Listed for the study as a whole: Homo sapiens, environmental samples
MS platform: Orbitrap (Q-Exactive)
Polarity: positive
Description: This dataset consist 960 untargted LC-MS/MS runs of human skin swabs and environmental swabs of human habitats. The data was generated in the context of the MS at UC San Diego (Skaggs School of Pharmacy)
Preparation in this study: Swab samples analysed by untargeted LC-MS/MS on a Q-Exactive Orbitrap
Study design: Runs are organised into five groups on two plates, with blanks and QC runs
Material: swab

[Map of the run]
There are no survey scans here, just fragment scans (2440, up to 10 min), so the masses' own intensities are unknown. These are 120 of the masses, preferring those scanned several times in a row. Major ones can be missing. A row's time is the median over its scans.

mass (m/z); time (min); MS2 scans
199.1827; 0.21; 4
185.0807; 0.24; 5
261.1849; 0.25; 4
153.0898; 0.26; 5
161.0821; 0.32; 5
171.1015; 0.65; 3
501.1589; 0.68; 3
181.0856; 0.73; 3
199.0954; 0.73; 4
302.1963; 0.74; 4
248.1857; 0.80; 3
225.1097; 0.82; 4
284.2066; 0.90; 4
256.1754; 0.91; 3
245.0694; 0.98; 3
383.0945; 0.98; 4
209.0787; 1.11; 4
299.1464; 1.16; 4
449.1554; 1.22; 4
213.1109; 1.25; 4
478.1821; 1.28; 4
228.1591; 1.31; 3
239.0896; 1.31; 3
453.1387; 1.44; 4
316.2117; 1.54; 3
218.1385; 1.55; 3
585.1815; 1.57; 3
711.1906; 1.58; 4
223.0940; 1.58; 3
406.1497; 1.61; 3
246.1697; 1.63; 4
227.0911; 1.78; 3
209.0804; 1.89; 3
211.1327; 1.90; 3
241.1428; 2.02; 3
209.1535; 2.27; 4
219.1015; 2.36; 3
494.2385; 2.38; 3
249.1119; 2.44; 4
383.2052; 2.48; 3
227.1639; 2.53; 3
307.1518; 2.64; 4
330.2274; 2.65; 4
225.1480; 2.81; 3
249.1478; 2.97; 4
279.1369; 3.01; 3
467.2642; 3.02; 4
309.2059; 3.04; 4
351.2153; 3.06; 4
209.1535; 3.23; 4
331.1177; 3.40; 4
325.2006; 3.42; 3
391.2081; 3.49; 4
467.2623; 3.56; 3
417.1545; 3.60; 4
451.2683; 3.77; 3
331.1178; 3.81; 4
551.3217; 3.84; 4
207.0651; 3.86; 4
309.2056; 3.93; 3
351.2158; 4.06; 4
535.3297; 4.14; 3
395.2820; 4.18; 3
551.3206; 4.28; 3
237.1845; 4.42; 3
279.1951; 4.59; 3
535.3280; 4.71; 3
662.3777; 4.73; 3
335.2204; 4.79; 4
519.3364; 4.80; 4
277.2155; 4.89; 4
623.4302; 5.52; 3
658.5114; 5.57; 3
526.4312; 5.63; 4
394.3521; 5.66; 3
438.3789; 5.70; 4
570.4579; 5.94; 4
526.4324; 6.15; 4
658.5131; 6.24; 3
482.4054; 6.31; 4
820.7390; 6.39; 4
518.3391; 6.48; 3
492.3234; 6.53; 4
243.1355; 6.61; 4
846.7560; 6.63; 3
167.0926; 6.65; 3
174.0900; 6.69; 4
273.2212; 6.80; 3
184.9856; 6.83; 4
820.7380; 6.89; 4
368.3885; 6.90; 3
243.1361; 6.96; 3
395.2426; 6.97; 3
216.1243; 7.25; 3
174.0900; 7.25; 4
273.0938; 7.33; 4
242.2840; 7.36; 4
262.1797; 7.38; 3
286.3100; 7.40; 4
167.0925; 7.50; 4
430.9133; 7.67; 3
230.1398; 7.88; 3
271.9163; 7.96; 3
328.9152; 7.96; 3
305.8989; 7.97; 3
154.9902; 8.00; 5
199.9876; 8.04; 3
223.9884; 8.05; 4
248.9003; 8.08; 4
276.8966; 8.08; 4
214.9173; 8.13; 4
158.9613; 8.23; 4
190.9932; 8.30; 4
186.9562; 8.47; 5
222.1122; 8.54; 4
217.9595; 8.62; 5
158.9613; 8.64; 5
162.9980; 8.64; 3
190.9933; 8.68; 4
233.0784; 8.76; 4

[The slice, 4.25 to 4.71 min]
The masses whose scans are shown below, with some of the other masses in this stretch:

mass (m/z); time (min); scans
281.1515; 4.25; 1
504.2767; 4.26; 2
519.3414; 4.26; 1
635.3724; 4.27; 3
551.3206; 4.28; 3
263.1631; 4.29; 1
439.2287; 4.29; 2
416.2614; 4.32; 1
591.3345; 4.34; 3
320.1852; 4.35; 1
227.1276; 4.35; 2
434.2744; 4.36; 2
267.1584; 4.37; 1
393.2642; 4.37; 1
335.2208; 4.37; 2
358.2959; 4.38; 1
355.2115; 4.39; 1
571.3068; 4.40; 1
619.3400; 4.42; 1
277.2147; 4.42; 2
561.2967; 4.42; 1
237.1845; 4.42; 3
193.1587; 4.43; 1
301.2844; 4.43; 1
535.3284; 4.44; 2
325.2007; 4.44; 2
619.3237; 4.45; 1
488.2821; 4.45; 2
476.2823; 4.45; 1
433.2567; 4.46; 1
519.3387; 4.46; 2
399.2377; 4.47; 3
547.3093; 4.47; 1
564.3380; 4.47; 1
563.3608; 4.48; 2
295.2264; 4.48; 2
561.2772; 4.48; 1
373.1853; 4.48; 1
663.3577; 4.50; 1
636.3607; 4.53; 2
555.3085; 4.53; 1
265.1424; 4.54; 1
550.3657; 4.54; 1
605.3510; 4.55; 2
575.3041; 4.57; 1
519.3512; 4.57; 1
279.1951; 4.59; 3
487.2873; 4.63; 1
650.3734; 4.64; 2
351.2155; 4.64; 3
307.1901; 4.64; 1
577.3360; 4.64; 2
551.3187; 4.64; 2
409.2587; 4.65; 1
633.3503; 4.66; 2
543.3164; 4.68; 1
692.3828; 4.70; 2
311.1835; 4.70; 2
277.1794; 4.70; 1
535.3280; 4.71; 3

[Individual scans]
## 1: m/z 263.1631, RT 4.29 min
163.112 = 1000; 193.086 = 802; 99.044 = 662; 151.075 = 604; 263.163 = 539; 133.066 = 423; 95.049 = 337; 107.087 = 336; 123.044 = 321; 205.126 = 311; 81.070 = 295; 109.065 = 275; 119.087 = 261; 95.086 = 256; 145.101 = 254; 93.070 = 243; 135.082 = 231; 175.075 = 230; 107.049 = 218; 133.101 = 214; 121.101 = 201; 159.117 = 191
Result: C16H23O3+; most likely C16H22O3 as [M+H]+. No structure assigned.
Peak assignments: 81.070 C6H9+; 93.070 C7H9+; 95.049 C6H7O+; 95.086 C7H11+; 99.044 C5H7O2+; 107.049 C7H7O+; 109.065 C7H9O+; 123.044 C7H7O2+; 145.101 C11H13+; 151.075 C9H11O2+; 159.117 C12H15+; 163.112 C11H15O+; 175.075 C11H11O2+; 193.086 C11H13O3+; 263.163 C16H23O3+ precursor

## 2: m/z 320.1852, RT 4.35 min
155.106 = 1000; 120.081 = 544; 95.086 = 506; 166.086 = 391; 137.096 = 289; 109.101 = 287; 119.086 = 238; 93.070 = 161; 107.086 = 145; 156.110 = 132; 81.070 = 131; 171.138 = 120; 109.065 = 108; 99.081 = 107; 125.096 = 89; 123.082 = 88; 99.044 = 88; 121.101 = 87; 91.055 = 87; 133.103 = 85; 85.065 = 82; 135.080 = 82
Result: The ion is C18H26NO4+.
Peak assignments: 81.070 C6H9+; 85.065 C5H9O+; 91.055 C7H7+; 93.070 C7H9+; 95.086 C7H11+; 99.044 C5H7O2+; 99.081 C6H11O+; 107.086 C8H11+; 109.065 C7H9O+; 109.101 C8H13+; 119.086 C9H11+; 120.081 C8H10N+; 137.096 C9H13O+; 155.106 C9H15O2+; 166.086 C9H12NO2+; 171.138 C10H19O2+

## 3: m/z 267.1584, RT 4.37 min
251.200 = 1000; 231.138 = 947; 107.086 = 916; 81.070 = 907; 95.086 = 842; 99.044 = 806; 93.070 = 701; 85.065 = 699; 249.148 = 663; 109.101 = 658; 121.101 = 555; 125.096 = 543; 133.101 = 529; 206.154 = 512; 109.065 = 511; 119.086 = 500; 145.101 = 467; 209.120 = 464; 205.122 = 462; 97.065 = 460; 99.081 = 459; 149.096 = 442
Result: The ion is C15H23O4+.
Peak assignments: 81.070 C6H9+; 85.065 C5H9O+; 93.070 C7H9+; 95.086 C7H11+; 97.065 C6H9O+; 99.044 C5H7O2+; 99.081 C6H11O+; 107.086 C8H11+; 109.065 C7H9O+; 109.101 C8H13+; 119.086 C9H11+; 145.101 C11H13+; 205.122 C13H17O2+; 231.138 C15H19O2+; 249.148 C15H21O3+

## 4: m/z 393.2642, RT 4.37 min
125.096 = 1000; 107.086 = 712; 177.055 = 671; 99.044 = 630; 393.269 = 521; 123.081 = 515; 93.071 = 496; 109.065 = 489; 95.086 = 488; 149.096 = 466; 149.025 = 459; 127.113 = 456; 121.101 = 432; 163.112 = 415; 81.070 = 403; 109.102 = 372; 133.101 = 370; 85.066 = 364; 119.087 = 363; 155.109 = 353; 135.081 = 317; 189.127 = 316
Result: Small ions: 109.102 C8H13+, 109.065 C7H9O+, 107.086 C8H11+, 99.044 C5H7O2+, 95.086 C7H11+, 81.070 C6H9+. Tentative formulas, best first: C23H37O5+ 0.20. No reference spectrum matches. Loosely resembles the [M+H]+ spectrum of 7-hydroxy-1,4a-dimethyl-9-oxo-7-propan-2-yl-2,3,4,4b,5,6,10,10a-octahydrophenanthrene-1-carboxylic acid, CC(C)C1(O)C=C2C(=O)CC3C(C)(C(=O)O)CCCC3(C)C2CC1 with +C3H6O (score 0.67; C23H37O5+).

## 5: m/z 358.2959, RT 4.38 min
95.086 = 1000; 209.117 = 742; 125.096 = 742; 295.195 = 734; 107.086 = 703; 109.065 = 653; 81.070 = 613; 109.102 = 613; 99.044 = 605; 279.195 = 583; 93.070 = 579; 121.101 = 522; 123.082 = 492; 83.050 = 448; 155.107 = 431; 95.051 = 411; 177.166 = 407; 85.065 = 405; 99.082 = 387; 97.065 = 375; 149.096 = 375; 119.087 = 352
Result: C20H40NO4+; most likely C20H36O4 as [M+NH4]+. No structure assigned. A better scan would help confirm this.
Peak assignments: 81.070 C6H9+; 83.050 C5H7O+; 85.065 C5H9O+; 93.070 C7H9+; 95.086 C7H11+; 97.065 C6H9O+; 99.044 C5H7O2+; 107.086 C8H11+; 109.065 C7H9O+; 109.102 C8H13+; 155.107 C9H15O2+

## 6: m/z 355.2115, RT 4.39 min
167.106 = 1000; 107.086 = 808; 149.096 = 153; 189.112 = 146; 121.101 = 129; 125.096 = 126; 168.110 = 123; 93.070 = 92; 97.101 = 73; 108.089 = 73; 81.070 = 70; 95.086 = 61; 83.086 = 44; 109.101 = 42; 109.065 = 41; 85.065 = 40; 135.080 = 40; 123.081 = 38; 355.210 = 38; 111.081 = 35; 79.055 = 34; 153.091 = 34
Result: C19H31O6+; most likely C19H30O6 as [M+H]+. No structure assigned.
Peak assignments: 81.070 C6H9+; 83.086 C6H11+; 85.065 C5H9O+; 93.070 C7H9+; 95.086 C7H11+; 97.101 C7H13+; 107.086 C8H11+; 109.065 C7H9O+; 109.101 C8H13+; 167.106 C10H15O2+; 189.112 C9H17O4+; 355.210 C19H31O6+ precursor

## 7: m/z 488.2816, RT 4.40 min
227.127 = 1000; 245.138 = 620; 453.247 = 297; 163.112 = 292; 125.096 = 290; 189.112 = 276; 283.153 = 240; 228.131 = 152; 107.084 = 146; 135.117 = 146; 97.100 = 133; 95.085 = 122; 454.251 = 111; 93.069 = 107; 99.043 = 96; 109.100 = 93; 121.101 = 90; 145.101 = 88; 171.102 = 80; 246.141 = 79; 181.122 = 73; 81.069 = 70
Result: Small ions: 171.102 C9H15O3+, 163.112 C11H15O+, 145.101 C11H13+, 135.117 C10H15+. Formula: undetermined. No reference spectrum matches.

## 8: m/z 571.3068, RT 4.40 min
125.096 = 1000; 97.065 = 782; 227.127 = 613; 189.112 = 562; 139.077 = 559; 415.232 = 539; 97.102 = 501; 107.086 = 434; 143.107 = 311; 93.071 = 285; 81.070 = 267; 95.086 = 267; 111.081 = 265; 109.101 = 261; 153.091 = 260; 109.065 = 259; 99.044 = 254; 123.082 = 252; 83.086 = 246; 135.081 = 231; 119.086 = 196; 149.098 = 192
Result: Small ions: 143.107 C8H15O2+, 119.086 C9H11+, 111.081 C7H11O+, 109.101 C8H13+, 109.065 C7H9O+, 107.086 C8H11+, 99.044 C5H7O2+, 97.102 C7H13+, 97.065 C6H9O+, 95.086 C7H11+, 83.086 C6H11+, 81.070 C6H9+. Formula: undetermined. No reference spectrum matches.

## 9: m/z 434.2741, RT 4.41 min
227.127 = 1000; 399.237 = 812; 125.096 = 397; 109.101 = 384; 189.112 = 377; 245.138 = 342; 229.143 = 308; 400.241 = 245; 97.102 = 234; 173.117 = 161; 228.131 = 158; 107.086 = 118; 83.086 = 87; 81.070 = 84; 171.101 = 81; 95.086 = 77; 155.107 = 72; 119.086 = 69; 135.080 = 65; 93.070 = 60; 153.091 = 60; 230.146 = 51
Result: C21H40NO8+; most likely C21H36O8 as [M+NH4]+. No structure assigned.
Peak assignments: 81.070 C6H9+; 83.086 C6H11+; 93.070 C7H9+; 95.086 C7H11+; 97.102 C7H13+; 107.086 C8H11+; 109.101 C8H13+; 119.086 C9H11+; 155.107 C9H15O2+; 171.101 C9H15O3+; 173.117 C9H17O3+; 189.112 C9H17O4+; 227.127 C12H19O4+; 229.143 C12H21O4+; 245.138 C12H21O5+; 399.237 C21H35O7+

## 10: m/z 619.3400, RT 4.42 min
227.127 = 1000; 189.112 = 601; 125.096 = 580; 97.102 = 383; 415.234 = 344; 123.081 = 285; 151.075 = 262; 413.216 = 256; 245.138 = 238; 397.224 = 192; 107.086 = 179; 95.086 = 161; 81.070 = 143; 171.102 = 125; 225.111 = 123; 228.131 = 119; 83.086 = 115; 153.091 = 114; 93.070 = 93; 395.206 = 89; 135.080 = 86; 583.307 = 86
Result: Small ions: 171.102 C9H15O3+, 107.086 C8H11+, 97.102 C7H13+, 95.086 C7H11+, 93.070 C7H9+, 83.086 C6H11+, 81.070 C6H9+. Formula: undetermined. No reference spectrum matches.

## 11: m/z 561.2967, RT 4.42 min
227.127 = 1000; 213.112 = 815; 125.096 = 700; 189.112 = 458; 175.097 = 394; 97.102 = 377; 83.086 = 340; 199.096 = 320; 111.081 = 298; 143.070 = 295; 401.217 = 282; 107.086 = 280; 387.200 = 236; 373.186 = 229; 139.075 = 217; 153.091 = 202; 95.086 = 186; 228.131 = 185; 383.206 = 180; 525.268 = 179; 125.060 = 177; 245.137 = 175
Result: Small ions: 143.070 C7H11O3+, 125.060 C7H9O2+, 111.081 C7H11O+, 107.086 C8H11+, 97.102 C7H13+, 95.086 C7H11+, 83.086 C6H11+. Formula: undetermined. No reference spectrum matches.

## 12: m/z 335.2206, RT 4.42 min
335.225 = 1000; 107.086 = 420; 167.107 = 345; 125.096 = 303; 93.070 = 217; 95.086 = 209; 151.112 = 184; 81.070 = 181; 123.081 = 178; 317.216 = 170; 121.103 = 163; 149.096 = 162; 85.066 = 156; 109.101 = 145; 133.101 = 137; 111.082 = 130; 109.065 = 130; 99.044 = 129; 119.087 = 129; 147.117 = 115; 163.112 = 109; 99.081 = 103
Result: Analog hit: FA 18:3;O2 | [M+H-H2O]+ | delta +42.0106 | +C2H2O. That gives C20H31O4+. The formula is firmer than the structure.
Peak assignments: 81.070 C6H9+; 93.070 C7H9+; 95.086 C7H11+; 99.044 C5H7O2+; 107.086 C8H11+; 109.065 C7H9O+; 109.101 C8H13+; 147.117 C11H15+; 151.112 C10H15O+; 163.112 C11H15O+; 167.107 C10H15O2+; 335.225 C20H31O4+ precursor

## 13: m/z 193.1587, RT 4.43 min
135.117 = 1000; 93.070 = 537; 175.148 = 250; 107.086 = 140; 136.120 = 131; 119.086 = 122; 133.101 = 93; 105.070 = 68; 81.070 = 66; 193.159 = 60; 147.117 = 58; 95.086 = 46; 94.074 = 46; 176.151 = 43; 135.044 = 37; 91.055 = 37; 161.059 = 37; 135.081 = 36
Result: C13H21O+; most likely C13H20O as [M+H]+. No structure assigned.
Chance of each structure for C13H20O [M+H]+: Ionone, CC(=O)C=CC1C(C)=CCCC1(C)C 10%; 1-(3-methyl-6-prop-1-en-2-ylcyclohex-2-en-1-yl)propan-2-one, C=C(C)C1CCC(C)=CC1CC(C)=O 5%; pseudoionone, CC(=O)C=CC=C(C)CCC=C(C)C 4%; other 81%
Peak assignments: 81.070 C6H9+; 93.070 C7H9+; 95.086 C7H11+; 105.070 C8H9+; 107.086 C8H11+; 119.086 C9H11+; 135.117 C10H15+; 147.117 C11H15+; 175.148 C13H19+; 193.159 C13H21O+ precursor

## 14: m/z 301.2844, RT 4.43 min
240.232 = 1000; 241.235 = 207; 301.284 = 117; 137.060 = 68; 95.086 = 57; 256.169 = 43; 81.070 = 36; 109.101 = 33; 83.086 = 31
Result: [M+H]+ of C17H36N2O2; probably lauramidopropyl dimethylamine oxide, CCCCCCCCCCCC(=O)NCCC[N+](C)(C)[O-] or a near isomer. Likely class: Fatty Acyls.
Peak assignments: 95.086 C7H11+; 240.232 C15H30NO+; 301.284 C17H37N2O2+ precursor

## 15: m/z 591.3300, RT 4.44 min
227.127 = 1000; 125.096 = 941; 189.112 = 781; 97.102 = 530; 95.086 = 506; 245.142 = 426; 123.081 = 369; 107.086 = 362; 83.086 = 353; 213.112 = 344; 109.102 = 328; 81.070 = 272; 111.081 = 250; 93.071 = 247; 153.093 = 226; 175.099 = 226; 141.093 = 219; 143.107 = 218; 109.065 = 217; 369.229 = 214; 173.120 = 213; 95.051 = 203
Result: Small ions: 143.107 C8H15O2+, 111.081 C7H11O+, 109.102 C8H13+, 109.065 C7H9O+, 107.086 C8H11+, 97.102 C7H13+, 95.086 C7H11+, 83.086 C6H11+, 81.070 C6H9+. Formula: undetermined. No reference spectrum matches.

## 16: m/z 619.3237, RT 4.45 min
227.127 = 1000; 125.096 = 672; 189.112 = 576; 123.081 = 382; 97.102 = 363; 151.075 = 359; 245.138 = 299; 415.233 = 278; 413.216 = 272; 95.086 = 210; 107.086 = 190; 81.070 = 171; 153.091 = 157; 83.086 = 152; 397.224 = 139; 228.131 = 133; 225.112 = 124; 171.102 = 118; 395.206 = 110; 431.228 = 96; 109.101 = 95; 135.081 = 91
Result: Small ions: 171.102 C9H15O3+, 109.101 C8H13+, 107.086 C8H11+, 97.102 C7H13+, 95.086 C7H11+, 83.086 C6H11+, 81.070 C6H9+. Tentative formulas, best first: C30H52O11P+ 0.33; C35H48NaO8+ 0.22; C37H47O8+ 0.10. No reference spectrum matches.

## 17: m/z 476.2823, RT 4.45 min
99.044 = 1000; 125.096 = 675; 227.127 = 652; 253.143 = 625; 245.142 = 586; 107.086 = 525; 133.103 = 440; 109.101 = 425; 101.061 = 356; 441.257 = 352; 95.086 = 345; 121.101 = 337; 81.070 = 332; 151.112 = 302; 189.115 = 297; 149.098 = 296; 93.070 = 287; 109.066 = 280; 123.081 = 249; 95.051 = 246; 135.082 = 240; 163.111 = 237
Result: Small ions: 151.112 C10H15O+, 109.101 C8H13+, 107.086 C8H11+, 99.044 C5H7O2+, 95.086 C7H11+, 93.070 C7H9+, 81.070 C6H9+. Formula: undetermined. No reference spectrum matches.

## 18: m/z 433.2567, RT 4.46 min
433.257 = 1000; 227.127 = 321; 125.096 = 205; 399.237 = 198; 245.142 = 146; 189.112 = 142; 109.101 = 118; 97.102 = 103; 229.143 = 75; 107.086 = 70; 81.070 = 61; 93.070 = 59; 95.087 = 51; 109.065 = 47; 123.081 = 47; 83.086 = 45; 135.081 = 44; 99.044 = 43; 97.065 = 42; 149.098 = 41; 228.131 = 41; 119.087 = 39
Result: Tentative composition C23H38NaO6+. Another ion of the same compound would help confirm this.
Peak assignments: 81.070 C6H9+; 83.086 C6H11+; 93.070 C7H9+; 97.065 C6H9O+; 97.102 C7H13+; 99.044 C5H7O2+; 107.086 C8H11+; 109.065 C7H9O+; 109.101 C8H13+; 189.112 C9H17O4+; 227.127 C12H19O4+; 229.143 C12H21O4+; 433.257 C23H38NaO6+ precursor

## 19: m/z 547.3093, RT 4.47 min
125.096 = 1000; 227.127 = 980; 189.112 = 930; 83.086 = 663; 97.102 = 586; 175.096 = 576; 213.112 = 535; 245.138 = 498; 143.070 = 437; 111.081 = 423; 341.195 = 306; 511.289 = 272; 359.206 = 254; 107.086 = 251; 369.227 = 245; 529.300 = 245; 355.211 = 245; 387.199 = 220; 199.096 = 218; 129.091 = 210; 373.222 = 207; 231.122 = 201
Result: Tentative composition C27H47O11+.
Peak assignments: 83.086 C6H11+; 97.102 C7H13+; 107.086 C8H11+; 111.081 C7H11O+; 129.091 C7H13O2+; 143.070 C7H11O3+; 175.096 C8H15O4+; 189.112 C9H17O4+; 199.096 C10H15O4+; 213.112 C11H17O4+; 227.127 C12H19O4+; 231.122 C11H19O5+; 245.138 C12H21O5+; 341.195 C18H29O6+; 355.211 C19H31O6+; 359.206 C18H31O7+; 369.227 C20H33O6+; 373.222 C19H33O7+; 511.289 C27H43O9+; 529.300 C27H45O10+

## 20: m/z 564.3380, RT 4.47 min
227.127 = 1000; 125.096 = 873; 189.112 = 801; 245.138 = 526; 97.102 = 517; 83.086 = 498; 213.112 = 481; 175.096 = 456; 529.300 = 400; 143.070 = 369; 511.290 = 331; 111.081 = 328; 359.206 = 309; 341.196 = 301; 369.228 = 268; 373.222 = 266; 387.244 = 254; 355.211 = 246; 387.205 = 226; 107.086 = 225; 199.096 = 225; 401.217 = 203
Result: Tentative composition C27H50NO11+.
Peak assignments: 83.086 C6H11+; 97.102 C7H13+; 107.086 C8H11+; 111.081 C7H11O+; 143.070 C7H11O3+; 175.096 C8H15O4+; 189.112 C9H17O4+; 199.096 C10H15O4+; 213.112 C11H17O4+; 227.127 C12H19O4+; 245.138 C12H21O5+; 341.196 C18H29O6+; 355.211 C19H31O6+; 359.206 C18H31O7+; 369.228 C20H33O6+; 373.222 C19H33O7+; 401.217 C20H33O8+; 511.290 C27H43O9+; 529.300 C27H45O10+

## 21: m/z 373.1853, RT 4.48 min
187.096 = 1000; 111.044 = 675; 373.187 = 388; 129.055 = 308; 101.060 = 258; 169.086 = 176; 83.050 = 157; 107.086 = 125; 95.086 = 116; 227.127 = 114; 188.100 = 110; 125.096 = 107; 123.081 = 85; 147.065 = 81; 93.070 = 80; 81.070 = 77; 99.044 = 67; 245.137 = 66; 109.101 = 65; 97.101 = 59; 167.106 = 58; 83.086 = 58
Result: The ion is C18H29O8+.
Peak assignments: 81.070 C6H9+; 83.050 C5H7O+; 83.086 C6H11+; 93.070 C7H9+; 95.086 C7H11+; 97.101 C7H13+; 99.044 C5H7O2+; 101.060 C5H9O2+; 107.086 C8H11+; 109.101 C8H13+; 111.044 C6H7O2+; 129.055 C6H9O3+; 147.065 C6H11O4+; 167.106 C10H15O2+; 169.086 C9H13O3+; 187.096 C9H15O4+; 227.127 C12H19O4+; 373.187 C18H29O8+ precursor

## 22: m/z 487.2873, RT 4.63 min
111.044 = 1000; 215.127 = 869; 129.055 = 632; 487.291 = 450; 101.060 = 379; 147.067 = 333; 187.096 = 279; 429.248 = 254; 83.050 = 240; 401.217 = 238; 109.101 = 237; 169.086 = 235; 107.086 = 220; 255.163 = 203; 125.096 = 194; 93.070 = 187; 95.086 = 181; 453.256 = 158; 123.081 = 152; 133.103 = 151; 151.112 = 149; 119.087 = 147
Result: Small ions: 151.112 C10H15O+, 129.055 C6H9O3+, 111.044 C6H7O2+, 109.101 C8H13+, 107.086 C8H11+, 101.060 C5H9O2+, 95.086 C7H11+, 93.070 C7H9+, 83.050 C5H7O+. Formula: undetermined. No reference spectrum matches.

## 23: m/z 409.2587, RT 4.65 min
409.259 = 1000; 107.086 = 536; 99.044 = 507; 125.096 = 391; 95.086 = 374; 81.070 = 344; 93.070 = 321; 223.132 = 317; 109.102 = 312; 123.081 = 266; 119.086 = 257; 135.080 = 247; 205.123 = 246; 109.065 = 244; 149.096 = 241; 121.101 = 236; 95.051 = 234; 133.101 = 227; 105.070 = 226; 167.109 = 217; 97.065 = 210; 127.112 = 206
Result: Level 4: C23H36O6 | [M+H]+.
Peak assignments: 81.070 C6H9+; 93.070 C7H9+; 95.086 C7H11+; 97.065 C6H9O+; 99.044 C5H7O2+; 105.070 C8H9+; 107.086 C8H11+; 109.065 C7H9O+; 109.102 C8H13+; 119.086 C9H11+; 127.112 C8H15O+; 205.123 C13H17O2+; 223.132 C13H19O3+; 409.259 C23H37O6+ precursor

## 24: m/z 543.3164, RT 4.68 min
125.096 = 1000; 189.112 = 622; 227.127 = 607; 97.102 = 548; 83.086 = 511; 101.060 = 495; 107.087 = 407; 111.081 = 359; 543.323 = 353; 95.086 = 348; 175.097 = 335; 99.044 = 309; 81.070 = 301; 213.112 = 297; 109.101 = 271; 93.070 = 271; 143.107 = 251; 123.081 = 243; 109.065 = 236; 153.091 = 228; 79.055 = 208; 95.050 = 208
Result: Tentative composition C28H47O10+.
Peak assignments: 79.055 C6H7+; 81.070 C6H9+; 83.086 C6H11+; 93.070 C7H9+; 95.050 C6H7O+; 95.086 C7H11+; 97.102 C7H13+; 99.044 C5H7O2+; 101.060 C5H9O2+; 109.065 C7H9O+; 109.101 C8H13+; 111.081 C7H11O+; 143.107 C8H15O2+; 175.097 C8H15O4+; 189.112 C9H17O4+; 213.112 C11H17O4+; 227.127 C12H19O4+; 543.323 C28H47O10+ precursor

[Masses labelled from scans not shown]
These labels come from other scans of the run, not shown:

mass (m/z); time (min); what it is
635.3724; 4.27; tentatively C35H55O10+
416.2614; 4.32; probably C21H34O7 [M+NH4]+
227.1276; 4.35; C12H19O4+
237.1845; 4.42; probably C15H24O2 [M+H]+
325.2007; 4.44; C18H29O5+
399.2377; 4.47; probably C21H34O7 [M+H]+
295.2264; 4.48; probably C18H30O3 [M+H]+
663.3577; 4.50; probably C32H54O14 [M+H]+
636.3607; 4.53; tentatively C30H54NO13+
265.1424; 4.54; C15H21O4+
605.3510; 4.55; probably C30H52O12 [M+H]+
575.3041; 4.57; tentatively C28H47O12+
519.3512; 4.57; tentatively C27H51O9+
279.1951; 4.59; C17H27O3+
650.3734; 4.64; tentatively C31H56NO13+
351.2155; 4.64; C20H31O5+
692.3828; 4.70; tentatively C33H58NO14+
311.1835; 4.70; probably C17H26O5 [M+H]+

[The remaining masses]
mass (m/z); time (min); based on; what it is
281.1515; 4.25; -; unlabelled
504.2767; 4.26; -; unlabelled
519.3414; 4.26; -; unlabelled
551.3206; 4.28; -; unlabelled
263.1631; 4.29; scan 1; probably C16H22O3 [M+H]+
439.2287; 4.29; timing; probably [M+Na]+ of the molecule that gives 434.2744 (C21H36O8)
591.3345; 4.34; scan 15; unlabelled
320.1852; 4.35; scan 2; C18H26NO4+
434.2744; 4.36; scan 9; probably C21H36O8 [M+NH4]+
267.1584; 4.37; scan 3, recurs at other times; C15H23O4+ (perhaps background, or a peak's tail)
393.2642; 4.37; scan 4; unlabelled
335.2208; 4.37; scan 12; C20H31O4+
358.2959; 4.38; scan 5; probably C20H36O4 [M+NH4]+
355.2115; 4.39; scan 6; probably C19H30O6 [M+H]+
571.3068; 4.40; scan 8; unlabelled
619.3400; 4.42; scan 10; unlabelled
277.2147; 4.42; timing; probably [M+H-H2O]+ of the molecule that gives 295.2264 (C18H30O3)
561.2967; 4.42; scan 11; unlabelled
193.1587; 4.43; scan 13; probably C13H20O [M+H]+
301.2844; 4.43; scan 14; likely lauramidopropyl dimethylamine oxide or an isomer, C17H36N2O2 [M+H]+, usually a lab contaminant
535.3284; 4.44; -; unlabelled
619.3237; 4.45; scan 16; unlabelled
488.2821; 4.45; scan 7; unlabelled
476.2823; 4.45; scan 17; unlabelled
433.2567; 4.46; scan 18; tentatively C23H38NaO6+
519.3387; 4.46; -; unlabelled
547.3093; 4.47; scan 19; tentatively C27H47O11+
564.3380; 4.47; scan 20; tentatively C27H50NO11+
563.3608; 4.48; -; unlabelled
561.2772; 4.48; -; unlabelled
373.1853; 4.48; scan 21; C18H29O8+
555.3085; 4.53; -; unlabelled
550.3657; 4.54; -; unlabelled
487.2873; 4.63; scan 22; unlabelled
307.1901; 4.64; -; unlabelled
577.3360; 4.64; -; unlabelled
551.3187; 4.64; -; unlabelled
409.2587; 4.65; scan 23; probably C23H36O6 [M+H]+
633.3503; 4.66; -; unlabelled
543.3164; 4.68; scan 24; tentatively C28H47O10+
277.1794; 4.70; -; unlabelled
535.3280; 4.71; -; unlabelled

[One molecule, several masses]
- At 4.36 min, 2 masses probably come from one molecule, C21H36O8: 434.2744 [M+NH4]+ and 439.2287 [M+Na]+.
- At 4.48 min, 2 masses probably come from one molecule, C18H30O3: 295.2264 [M+H]+ and 277.2147 [M+H-H2O]+.